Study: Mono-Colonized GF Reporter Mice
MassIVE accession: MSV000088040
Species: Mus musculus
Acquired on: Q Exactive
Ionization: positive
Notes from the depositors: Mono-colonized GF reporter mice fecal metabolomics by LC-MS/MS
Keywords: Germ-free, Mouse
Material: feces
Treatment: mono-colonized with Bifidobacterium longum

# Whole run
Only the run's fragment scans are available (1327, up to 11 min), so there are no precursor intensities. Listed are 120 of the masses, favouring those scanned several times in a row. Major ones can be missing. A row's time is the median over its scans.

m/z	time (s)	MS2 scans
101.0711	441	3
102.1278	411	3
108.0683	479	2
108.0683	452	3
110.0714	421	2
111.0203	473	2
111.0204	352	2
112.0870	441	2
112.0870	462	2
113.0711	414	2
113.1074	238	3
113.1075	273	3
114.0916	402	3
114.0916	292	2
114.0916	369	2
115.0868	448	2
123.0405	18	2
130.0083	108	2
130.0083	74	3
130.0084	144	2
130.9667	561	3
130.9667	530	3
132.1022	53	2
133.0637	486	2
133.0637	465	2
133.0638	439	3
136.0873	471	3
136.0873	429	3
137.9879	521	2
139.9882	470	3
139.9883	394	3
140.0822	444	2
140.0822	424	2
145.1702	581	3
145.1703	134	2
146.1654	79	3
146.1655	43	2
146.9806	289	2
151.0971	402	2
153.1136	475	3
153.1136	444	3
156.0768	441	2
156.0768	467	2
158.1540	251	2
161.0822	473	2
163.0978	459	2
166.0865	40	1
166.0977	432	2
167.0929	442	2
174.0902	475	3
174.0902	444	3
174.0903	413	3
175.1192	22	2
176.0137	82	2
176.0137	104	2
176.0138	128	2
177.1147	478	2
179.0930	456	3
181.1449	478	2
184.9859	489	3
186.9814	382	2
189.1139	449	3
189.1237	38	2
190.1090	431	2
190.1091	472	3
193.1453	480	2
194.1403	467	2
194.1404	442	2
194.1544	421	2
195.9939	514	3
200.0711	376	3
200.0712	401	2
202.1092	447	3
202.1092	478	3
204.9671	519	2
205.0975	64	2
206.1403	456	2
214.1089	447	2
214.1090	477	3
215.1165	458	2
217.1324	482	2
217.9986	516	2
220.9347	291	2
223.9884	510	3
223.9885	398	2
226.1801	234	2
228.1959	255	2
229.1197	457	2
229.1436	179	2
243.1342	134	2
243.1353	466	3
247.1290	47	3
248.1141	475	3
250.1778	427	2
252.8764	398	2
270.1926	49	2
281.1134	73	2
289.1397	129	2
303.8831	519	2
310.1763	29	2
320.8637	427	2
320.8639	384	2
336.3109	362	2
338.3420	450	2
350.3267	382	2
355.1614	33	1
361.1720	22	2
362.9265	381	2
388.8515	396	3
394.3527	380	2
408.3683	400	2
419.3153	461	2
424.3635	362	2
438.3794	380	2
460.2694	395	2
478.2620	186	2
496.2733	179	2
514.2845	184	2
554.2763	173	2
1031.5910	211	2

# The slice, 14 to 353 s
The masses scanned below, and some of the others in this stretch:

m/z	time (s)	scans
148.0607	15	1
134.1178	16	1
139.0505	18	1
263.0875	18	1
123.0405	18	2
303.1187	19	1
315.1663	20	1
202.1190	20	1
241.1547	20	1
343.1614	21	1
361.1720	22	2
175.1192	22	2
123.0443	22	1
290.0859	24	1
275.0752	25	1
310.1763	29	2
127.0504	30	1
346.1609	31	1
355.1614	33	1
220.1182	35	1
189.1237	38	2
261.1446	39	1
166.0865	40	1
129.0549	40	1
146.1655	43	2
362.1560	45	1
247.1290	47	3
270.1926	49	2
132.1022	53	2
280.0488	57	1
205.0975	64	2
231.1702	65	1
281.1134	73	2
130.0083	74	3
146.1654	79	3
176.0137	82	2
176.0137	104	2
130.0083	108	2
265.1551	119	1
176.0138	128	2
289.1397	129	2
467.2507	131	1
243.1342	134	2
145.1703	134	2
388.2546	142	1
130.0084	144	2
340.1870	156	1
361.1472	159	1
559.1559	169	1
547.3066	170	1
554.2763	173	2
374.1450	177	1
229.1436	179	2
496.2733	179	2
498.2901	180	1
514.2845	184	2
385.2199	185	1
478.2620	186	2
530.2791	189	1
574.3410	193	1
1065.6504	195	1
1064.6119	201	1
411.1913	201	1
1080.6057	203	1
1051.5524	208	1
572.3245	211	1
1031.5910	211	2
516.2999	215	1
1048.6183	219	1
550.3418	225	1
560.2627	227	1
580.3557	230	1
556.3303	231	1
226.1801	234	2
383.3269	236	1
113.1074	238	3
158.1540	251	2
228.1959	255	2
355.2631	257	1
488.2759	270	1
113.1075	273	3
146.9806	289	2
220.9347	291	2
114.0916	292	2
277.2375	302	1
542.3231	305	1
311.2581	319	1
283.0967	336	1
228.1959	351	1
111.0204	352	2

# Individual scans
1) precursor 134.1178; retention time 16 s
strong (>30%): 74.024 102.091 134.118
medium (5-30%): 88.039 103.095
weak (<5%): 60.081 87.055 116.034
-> Tentative composition C6H16NO2+.
Fragment ions: 134.118 C6H16NO2+ (precursor); 102.091 C5H12NO+ loss of CH4O

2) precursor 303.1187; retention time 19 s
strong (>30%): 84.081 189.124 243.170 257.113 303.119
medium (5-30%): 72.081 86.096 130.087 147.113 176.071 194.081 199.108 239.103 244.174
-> C12H19N2O7+; most likely C12H18N2O7 as [M+H]+. No structure assigned.
Fragment ions: 303.119 C12H19N2O7+ (precursor); 257.113 C11H17N2O5+ loss of CH2O2; 239.103 C11H15N2O4+ loss of CH2O2 + H2O; 199.108 C9H15N2O3+; 194.081 C10H12NO3+; 189.124 C8H17N2O3+; 176.071 C10H10NO2+; 147.113 C6H15N2O2+; 130.087 C6H12NO2+; 86.096 C5H12N+; 84.081 C5H10N+; 72.081 C4H10N+

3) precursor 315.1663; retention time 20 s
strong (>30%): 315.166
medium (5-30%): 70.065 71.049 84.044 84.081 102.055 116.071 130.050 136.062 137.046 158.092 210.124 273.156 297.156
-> Tentative composition C13H23N4O5+.
Fragment ions: 315.166 C13H23N4O5+ (precursor); 297.156 C13H21N4O4+ loss of H2O; 273.156 C11H21N4O4+ loss of C2H2O; 210.124 C10H16N3O2+; 158.092 C6H12N3O2+; 137.046 C5H5N4O+; 130.050 C5H8NO3+; 116.071 C5H10NO2+; 102.055 C4H8NO2+; 84.081 C5H10N+; 84.044 C4H6NO+; 71.049 C4H7O+; 70.065 C4H8N+

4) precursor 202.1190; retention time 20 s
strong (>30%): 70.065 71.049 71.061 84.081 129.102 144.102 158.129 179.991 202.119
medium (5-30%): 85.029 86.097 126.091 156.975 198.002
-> Tentative composition C8H16N3O3+. This spectrum alone may not be enough to confirm it.
Structure candidates for C8H15N3O3 [M+H]+, most likely first: 2-Oxo-5-(3,3-dimethylguanidine-1-yl)pentanoic acid, CN(C)C(N)=NCCCC(=O)C(=O)O, p=38%; 5-(3,3'-dimethylguanidino)-2-oxopentanoate, CN=C(NC)NCCCC(=O)C(=O)O, p=21%; not listed, p=41%
Fragment ions: 202.119 C8H16N3O3+ (precursor); 158.129 C7H16N3O+ loss of CO2; 144.102 C7H14NO2+ loss of CH2N2O; 129.102 C6H13N2O+ loss of C2H3NO2; 126.091 C7H12NO+ loss of CH4N2O2; 86.097 C5H12N+; 85.029 C4H5O2+; 84.081 C5H10N+; 71.061 C3H7N2+; 71.049 C4H7O+; 70.065 C4H8N+

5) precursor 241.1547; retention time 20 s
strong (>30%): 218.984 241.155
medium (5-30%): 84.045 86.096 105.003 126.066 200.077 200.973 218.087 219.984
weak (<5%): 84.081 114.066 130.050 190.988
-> Tentative composition C12H21N2O3+. A better scan would help confirm this.

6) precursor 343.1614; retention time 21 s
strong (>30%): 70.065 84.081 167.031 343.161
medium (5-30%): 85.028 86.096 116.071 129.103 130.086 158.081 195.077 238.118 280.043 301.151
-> Tentative composition C14H23N4O6+.
Fragment ions: 343.161 C14H23N4O6+ (precursor); 301.151 C12H21N4O5+ loss of C2H2O; 238.118 C11H16N3O3+; 195.077 C9H11N2O3+; 158.081 C7H12NO3+; 130.086 C6H12NO2+; 129.103 C6H13N2O+; 116.071 C5H10NO2+; 86.096 C5H12N+; 85.028 C4H5O2+; 84.081 C5H10N+; 70.065 C4H8N+

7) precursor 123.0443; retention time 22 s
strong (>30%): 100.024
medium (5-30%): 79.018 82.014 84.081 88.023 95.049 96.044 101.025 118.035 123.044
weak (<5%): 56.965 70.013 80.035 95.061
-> Composition C7H7O2+; not identified further. A better scan would help confirm this. Some main peaks are unassigned, so the spectrum may be mixed.

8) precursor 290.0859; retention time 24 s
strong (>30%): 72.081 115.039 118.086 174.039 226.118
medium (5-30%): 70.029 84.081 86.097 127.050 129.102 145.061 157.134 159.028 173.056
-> C10H13N5NaO4+; most likely C10H13N5O4 as [M+Na]+. No structure assigned.
Structure candidates for C10H13N5O4 [M+Na]+, most likely first: 2'-Deoxyguanosine, N=c1nc(O)c2ncn(C3CC(O)C(CO)O3)c2[nH]1, p=27%; Nn1cnc2c(ncn2C2CC(O)C(CO)O2)c1=O, p=11%; Oxetanocin G, N=c1nc(O)c2ncn(C3OC(CO)C3CO)c2[nH]1, p=4%; Nc1nc(=O)c2ncn(C3OC(CO)CC3O)c2[nH]1, p=3%; not listed, p=55%
Fragment ions: 174.039 C5H5N5NaO+; 173.056 C6H9N2O4+; 159.028 C5H4N4NaO+; 145.061 C5H9N2O3+; 127.050 C5H7N2O2+; 115.039 C5H7O3+; 84.081 C5H10N+; 72.081 C4H10N+; 70.029 C3H4NO+

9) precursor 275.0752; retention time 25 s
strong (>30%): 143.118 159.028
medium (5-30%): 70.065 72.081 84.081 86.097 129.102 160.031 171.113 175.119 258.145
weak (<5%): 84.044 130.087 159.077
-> Likely Deoxyinosine, O=c1[nH]cnc2c1ncn2C1CC(O)C(CO)O1 (C10H12N4O4, [M+Na]+).
Structure candidates for C10H12N4O4 [M+Na]+, most likely first: Deoxyinosine, O=c1[nH]cnc2c1ncn2C1CC(O)C(CO)O1, p=74%; not listed, p=26%
Fragment ions: 159.028 C5H4N4NaO+; 84.081 C5H10N+; 72.081 C4H10N+; 70.065 C4H8N+

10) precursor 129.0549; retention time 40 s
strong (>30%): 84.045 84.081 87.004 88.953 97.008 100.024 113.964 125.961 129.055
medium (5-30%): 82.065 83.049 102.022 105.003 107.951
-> Losses from the precursor: CH2O2 to 83.049. Fragments with one fitting formula: 84.045 C4H6NO+, 83.049 C5H7O+. Possible markers: 84.045 (glutamate or glutamine fragment).

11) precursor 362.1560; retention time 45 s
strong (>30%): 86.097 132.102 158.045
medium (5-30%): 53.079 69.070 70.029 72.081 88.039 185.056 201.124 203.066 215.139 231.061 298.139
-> C14H24N3O8+; most likely C14H23N3O8 as [M+H]+. No structure assigned. Likely class: Polypeptides.
Structure candidates for C14H23N3O8 [M+H]+, most likely first: Asp-Asp-Ile, CCC(C)C(NC(=O)C(CC(=O)O)NC(=O)C(N)CC(=O)O)C(=O)O, p=15%; Asp-Asp-Leu, CC(C)CC(NC(=O)C(CC(=O)O)NC(=O)C(N)CC(=O)O)C(=O)O, p=14%; not listed, p=71%
Fragment ions: 231.061 C8H11N2O6+; 215.139 C10H19N2O3+; 203.066 C7H11N2O5+; 201.124 C9H17N2O3+; 185.056 C7H9N2O4+; 158.045 C6H8NO4+; 132.102 C6H14NO2+; 88.039 C3H6NO2+; 86.097 C5H12N+; 72.081 C4H10N+; 70.029 C3H4NO+; 69.070 C5H9+

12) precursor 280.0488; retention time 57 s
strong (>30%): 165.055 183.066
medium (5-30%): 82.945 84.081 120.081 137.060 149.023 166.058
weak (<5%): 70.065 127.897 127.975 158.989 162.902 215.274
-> Tentative composition C9H14NO7S+. Some main peaks are unassigned, so the spectrum may be mixed.

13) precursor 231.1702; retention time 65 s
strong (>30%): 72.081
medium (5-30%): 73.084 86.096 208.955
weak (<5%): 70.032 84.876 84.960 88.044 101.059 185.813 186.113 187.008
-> Tentatively ValylIsoleucine, CCC(C)C(NC(=O)C(N)C(C)C)C(=O)O or a related isomer (C11H22N2O3, [M+H]+).
Fragment ions: 186.113 C9H16NO3+ loss of C2H7N; 101.059 C5H9O2+; 86.096 C5H12N+; 72.081 C4H10N+

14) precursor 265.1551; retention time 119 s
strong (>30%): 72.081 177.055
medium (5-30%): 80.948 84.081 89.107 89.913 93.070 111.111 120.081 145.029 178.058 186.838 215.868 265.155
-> Likely Feruloylputrescine, COc1cc(C=CC(=O)NCCCCN)ccc1O (C14H20N2O3, [M+H]+). Likely class: Cinnamic acids and derivatives.
Structure candidates for C14H20N2O3 [M+H]+, most likely first: Feruloylputrescine, COc1cc(C=CC(=O)NCCCCN)ccc1O, p=89%; not listed, p=11%
Fragment ions: 265.155 C14H21N2O3+ (precursor); 177.055 C10H9O3+ feruloyl acylium; 145.029 C9H5O2+; 120.081 C8H10N+; 93.070 C7H9+; 89.107 C4H13N2+ (piece *NCCCCN); 84.081 C5H10N+; 72.081 C4H10N+ (piece *CCCCN)

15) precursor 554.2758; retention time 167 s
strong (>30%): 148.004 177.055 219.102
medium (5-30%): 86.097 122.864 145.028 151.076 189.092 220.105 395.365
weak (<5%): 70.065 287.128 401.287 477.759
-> C26H45NNaO8S+; most likely C26H45NO8S as [M+Na]+. No structure assigned.
Fragment ions: 219.102 C13H15O3+; 189.092 C12H13O2+; 177.055 C10H9O3+; 151.076 C9H11O2+; 148.004 C2H7NNaO3S+; 145.028 C9H5O2+; 86.097 C5H12N+; 70.065 C4H8N+

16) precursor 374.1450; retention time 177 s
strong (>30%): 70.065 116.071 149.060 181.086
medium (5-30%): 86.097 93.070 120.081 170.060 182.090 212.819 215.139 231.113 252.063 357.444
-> Fragments with one fitting formula: 120.081 C8H10N+, 116.071 C5H10NO2+, 93.070 C7H9+, 86.097 C5H12N+, 70.065 C4H8N+. Possible markers: 86.097 (leucine or isoleucine immonium), 70.065 (proline immonium).

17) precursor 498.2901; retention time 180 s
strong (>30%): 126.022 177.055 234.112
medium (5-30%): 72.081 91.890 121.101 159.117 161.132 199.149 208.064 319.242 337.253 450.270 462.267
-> Tentative composition C26H44NO6S+.
Fragment ions: 462.267 C26H40NO4S+ loss of 2 H2O; 450.270 C25H40NO4S+ loss of CH4O2; 337.253 C24H33O+; 319.242 C24H31+; 234.112 C13H16NO3+; 208.064 C7H14NO4S+; 199.149 C15H19+; 177.055 C10H9O3+; 161.132 C12H17+; 159.117 C12H15+; 126.022 C2H8NO3S+; 121.101 C9H13+; 72.081 C4H10N+

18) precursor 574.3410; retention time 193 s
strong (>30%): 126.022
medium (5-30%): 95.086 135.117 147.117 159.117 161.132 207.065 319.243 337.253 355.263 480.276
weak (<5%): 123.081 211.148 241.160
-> C29H52NO8S+; most likely C29H51NO8S as [M+H]+. No structure assigned.
Fragment ions: 241.160 C17H21O+; 211.148 C16H19+; 207.065 C11H11O4+; 161.132 C12H17+; 159.117 C12H15+; 147.117 C11H15+; 135.117 C10H15+; 126.022 C2H8NO3S+; 123.081 C8H11O+; 95.086 C7H11+

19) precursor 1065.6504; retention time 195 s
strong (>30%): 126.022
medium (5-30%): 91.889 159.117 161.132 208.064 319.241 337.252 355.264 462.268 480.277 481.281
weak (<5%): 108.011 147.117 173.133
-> Fragments with one fitting formula: 161.132 C12H17+, 159.117 C12H15+.

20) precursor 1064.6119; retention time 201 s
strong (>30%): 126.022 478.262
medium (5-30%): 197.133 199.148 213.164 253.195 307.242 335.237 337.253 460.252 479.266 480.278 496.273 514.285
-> Unknown.

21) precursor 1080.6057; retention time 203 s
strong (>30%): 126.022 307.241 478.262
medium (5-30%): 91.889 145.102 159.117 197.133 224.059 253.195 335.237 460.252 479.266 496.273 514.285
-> Tentative composition C52H94N3O16S2+. Likely class: Steroids and steroid derivatives. Another ion of the same compound would help confirm this.
Fragment ions: 253.195 C19H25+; 224.059 C7H14NO5S+; 197.133 C15H17+; 159.117 C12H15+; 145.102 C11H13+; 126.022 C2H8NO3S+

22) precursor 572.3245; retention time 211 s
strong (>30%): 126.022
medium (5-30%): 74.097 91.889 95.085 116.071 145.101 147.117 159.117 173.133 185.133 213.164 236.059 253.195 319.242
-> Tentative composition C29H50NO8S+.
Fragment ions: 253.195 C19H25+; 236.059 C8H14NO5S+; 213.164 C16H21+; 185.133 C14H17+; 173.133 C13H17+; 159.117 C12H15+; 147.117 C11H15+; 145.101 C11H13+; 126.022 C2H8NO3S+; 116.071 C5H10NO2+; 95.085 C7H11+; 74.097 C4H12N+

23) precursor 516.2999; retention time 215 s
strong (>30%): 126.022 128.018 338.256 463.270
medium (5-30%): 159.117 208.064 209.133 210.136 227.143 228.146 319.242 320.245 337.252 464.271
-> [M+H]+ of C26H45NO7S; probably Taurocholic acid, CC(CCC(=O)NCCS(=O)(=O)O)C1CCC2C3C(O)CC4CC(O)CCC4(C)C3CC(O)C12C or a near isomer.
Structure candidates for C26H45NO7S [M+H]+, most likely first: Taurocholic acid, CC(CCC(=O)NCCS(=O)(=O)O)C1CCC2C3C(O)CC4CC(O)CCC4(C)C3CC(O)C12C, p=12%; CC(CCC(=O)NCCS(=O)(=O)O)C1CCC2C3(O)CCC4CC(O)CCC4(C)C3CC(O)C12C, p=11%; CC(CCC(=O)NCCS(=O)(=O)O)C1CCC2C3C(O)CC4CC(O)CCC4(C)C3C(O)CC12C, p=4%; not listed, p=73%
Fragment ions: 337.252 C24H33O+; 319.242 C24H31+; 227.143 C16H19O+; 209.133 C16H17+; 208.064 C7H14NO4S+; 159.117 C12H15+; 126.022 C2H8NO3S+

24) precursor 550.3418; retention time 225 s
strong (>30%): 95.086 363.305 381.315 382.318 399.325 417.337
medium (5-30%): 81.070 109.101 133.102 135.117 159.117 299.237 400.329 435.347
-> C27H52NO8S+; most likely C27H48O8S as [M+NH4]+. No structure assigned.

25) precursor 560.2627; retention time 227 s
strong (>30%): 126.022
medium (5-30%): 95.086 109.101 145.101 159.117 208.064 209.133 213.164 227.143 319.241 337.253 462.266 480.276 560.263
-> Fragments with one fitting formula: 159.117 C12H15+, 145.101 C11H13+, 109.101 C8H13+, 95.086 C7H11+.

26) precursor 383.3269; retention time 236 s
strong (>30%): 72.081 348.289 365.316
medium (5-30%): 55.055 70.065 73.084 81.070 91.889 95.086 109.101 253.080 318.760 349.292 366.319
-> C22H43N2O3+; most likely C22H42N2O3 as [M+H]+. No structure assigned.
Fragment ions: 365.316 C22H41N2O2+ loss of H2O; 348.289 C22H38NO2+ loss of H2O + NH3; 109.101 C8H13+; 95.086 C7H11+; 81.070 C6H9+; 72.081 C4H10N+; 70.065 C4H8N+; 55.055 C4H7+

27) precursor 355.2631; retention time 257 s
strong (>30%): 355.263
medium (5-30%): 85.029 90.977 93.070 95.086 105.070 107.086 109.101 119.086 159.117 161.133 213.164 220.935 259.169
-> C24H35O2+; most likely C24H38O4 as [M+H-2H2O]+. No structure assigned.
Structure candidates for C24H38O4 [M+H-2H2O]+, most likely first: Apocholic acid, CC(CCC(=O)O)C1CCC2=C3CCC4CC(O)CCC4(C)C3CC(O)C21C, p=25%; CC(CCC(=O)O)C1CCC2C3C(O)CC4CCC=CC4(C)C3CC(O)C12C, p=11%; not listed, p=64%
Fragment ions: 355.263 C24H35O2+ (precursor); 259.169 C17H23O2+ loss of C7H12; 213.164 C16H21+; 161.133 C12H17+; 159.117 C12H15+; 119.086 C9H11+; 109.101 C8H13+; 107.086 C8H11+; 105.070 C8H9+; 95.086 C7H11+; 93.070 C7H9+; 85.029 C4H5O2+

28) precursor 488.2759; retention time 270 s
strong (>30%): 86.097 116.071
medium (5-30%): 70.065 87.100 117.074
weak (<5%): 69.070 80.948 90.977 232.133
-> Tentative composition C26H38N3O6+.
Fragment ions: 116.071 C5H10NO2+; 86.097 C5H12N+; 70.065 C4H8N+

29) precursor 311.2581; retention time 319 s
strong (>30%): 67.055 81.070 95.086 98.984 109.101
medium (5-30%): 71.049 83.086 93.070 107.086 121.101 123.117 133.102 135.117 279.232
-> Composition C19H35O3+; not identified further. Likely class: Fatty Acyls.
Fragment ions: 279.232 C18H31O2+ loss of CH4O; 135.117 C10H15+; 133.102 C10H13+; 123.117 C9H15+; 121.101 C9H13+; 109.101 C8H13+; 107.086 C8H11+; 95.086 C7H11+; 93.070 C7H9+; 83.086 C6H11+; 81.070 C6H9+; 71.049 C4H7O+; 67.055 C5H7+

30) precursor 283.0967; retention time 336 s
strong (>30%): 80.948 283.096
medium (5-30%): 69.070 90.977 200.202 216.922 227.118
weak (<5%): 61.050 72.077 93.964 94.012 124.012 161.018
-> Tentative composition C17H15O4+. A better scan would help confirm this. Some main peaks are unassigned, so the spectrum may be mixed.

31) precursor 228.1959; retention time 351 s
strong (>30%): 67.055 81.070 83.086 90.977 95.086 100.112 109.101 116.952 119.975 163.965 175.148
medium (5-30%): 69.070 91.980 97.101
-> Composition C13H26NO2+; not identified further.
Fragment ions: 175.148 C13H19+ loss of 2 H2O + NH3; 109.101 C8H13+; 100.112 C6H14N+; 97.101 C7H13+; 95.086 C7H11+; 83.086 C6H11+; 81.070 C6H9+; 69.070 C5H9+; 67.055 C5H7+

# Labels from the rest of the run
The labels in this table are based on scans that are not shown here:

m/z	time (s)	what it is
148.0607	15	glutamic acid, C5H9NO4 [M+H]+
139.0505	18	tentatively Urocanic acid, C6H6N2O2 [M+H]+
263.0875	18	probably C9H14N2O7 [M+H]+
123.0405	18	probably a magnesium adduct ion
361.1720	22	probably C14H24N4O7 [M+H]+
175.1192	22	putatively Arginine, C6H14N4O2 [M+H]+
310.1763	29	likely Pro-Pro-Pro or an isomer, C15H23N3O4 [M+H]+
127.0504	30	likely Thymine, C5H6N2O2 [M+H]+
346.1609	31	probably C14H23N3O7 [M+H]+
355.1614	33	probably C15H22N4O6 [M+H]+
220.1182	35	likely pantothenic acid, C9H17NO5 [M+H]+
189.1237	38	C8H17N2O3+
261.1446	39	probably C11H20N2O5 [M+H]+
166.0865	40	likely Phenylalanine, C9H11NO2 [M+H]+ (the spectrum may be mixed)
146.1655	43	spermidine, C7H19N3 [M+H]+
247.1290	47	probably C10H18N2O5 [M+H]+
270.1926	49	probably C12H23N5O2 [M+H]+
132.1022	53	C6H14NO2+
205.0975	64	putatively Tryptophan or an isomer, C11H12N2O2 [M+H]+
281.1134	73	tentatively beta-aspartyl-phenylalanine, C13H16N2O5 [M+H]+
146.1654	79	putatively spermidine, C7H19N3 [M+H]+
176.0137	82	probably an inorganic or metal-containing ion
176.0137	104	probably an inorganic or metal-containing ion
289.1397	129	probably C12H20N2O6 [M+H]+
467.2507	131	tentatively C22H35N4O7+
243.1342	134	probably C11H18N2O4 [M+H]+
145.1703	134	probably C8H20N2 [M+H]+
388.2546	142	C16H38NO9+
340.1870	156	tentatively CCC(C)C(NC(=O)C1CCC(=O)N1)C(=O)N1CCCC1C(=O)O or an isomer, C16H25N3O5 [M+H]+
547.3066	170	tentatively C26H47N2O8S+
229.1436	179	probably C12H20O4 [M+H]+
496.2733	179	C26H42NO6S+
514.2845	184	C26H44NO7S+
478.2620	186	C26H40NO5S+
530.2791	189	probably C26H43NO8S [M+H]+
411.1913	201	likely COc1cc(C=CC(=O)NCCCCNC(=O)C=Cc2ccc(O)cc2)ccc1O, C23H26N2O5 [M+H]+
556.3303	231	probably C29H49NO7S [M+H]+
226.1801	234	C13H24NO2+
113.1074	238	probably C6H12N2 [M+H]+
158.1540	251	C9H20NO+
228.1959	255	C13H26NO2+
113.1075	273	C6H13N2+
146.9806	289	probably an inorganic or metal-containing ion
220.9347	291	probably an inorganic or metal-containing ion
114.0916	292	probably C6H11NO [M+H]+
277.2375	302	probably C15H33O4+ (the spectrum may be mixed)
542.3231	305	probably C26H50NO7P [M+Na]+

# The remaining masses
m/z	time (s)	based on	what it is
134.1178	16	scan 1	tentatively C6H16NO2+
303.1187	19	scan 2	probably C12H18N2O7 [M+H]+
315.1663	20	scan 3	tentatively C13H23N4O5+
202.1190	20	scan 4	tentatively C8H16N3O3+
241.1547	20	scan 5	tentatively C12H21N2O3+
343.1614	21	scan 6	tentatively C14H23N4O6+
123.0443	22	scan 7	probably C7H7O2+ (the spectrum may be mixed)
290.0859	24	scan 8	probably C10H13N5O4 [M+Na]+
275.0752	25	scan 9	likely Deoxyinosine, C10H12N4O4 [M+Na]+
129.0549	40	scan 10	unassigned
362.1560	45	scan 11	probably C14H23N3O8 [M+H]+
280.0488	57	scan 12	tentatively C9H14NO7S+ (the spectrum may be mixed)
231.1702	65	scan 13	tentatively ValylIsoleucine or an isomer, C11H22N2O3 [M+H]+
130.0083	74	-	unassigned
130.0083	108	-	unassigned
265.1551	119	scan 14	likely Feruloylputrescine, C14H20N2O3 [M+H]+
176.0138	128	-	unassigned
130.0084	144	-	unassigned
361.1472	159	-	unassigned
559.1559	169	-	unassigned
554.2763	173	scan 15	probably C26H45NO8S [M+Na]+
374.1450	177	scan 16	unassigned
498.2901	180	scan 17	tentatively C26H44NO6S+
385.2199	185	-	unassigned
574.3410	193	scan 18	probably C29H51NO8S [M+H]+
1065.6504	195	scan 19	unassigned
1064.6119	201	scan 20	unassigned
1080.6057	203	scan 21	tentatively C52H94N3O16S2+
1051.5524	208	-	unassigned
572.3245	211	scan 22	tentatively C29H50NO8S+
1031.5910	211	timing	probably [2M+H]+ of the molecule that gives 516.2999 (likely Taurocholic acid or an isomer)
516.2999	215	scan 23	likely Taurocholic acid or an isomer, C26H45NO7S [M+H]+
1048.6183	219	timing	probably [2M+NH4]+ of the molecule that gives 516.2999 (likely Taurocholic acid or an isomer)
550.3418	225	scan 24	probably C27H48O8S [M+NH4]+
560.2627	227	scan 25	unassigned
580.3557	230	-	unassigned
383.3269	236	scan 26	probably C22H42N2O3 [M+H]+
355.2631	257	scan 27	probably C24H38O4 [M+H-2H2O]+
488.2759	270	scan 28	tentatively C26H38N3O6+
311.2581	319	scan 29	C19H35O3+
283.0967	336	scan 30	tentatively C17H15O4+ (the spectrum may be mixed)
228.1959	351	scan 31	C13H26NO2+
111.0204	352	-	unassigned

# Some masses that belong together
- At 215 s, 3 masses probably come from one molecule, likely Taurocholic acid or an isomer (C26H45NO7S): 516.2999 [M+H]+, 1031.5910 [2M+H]+ and 1048.6183 [2M+NH4]+.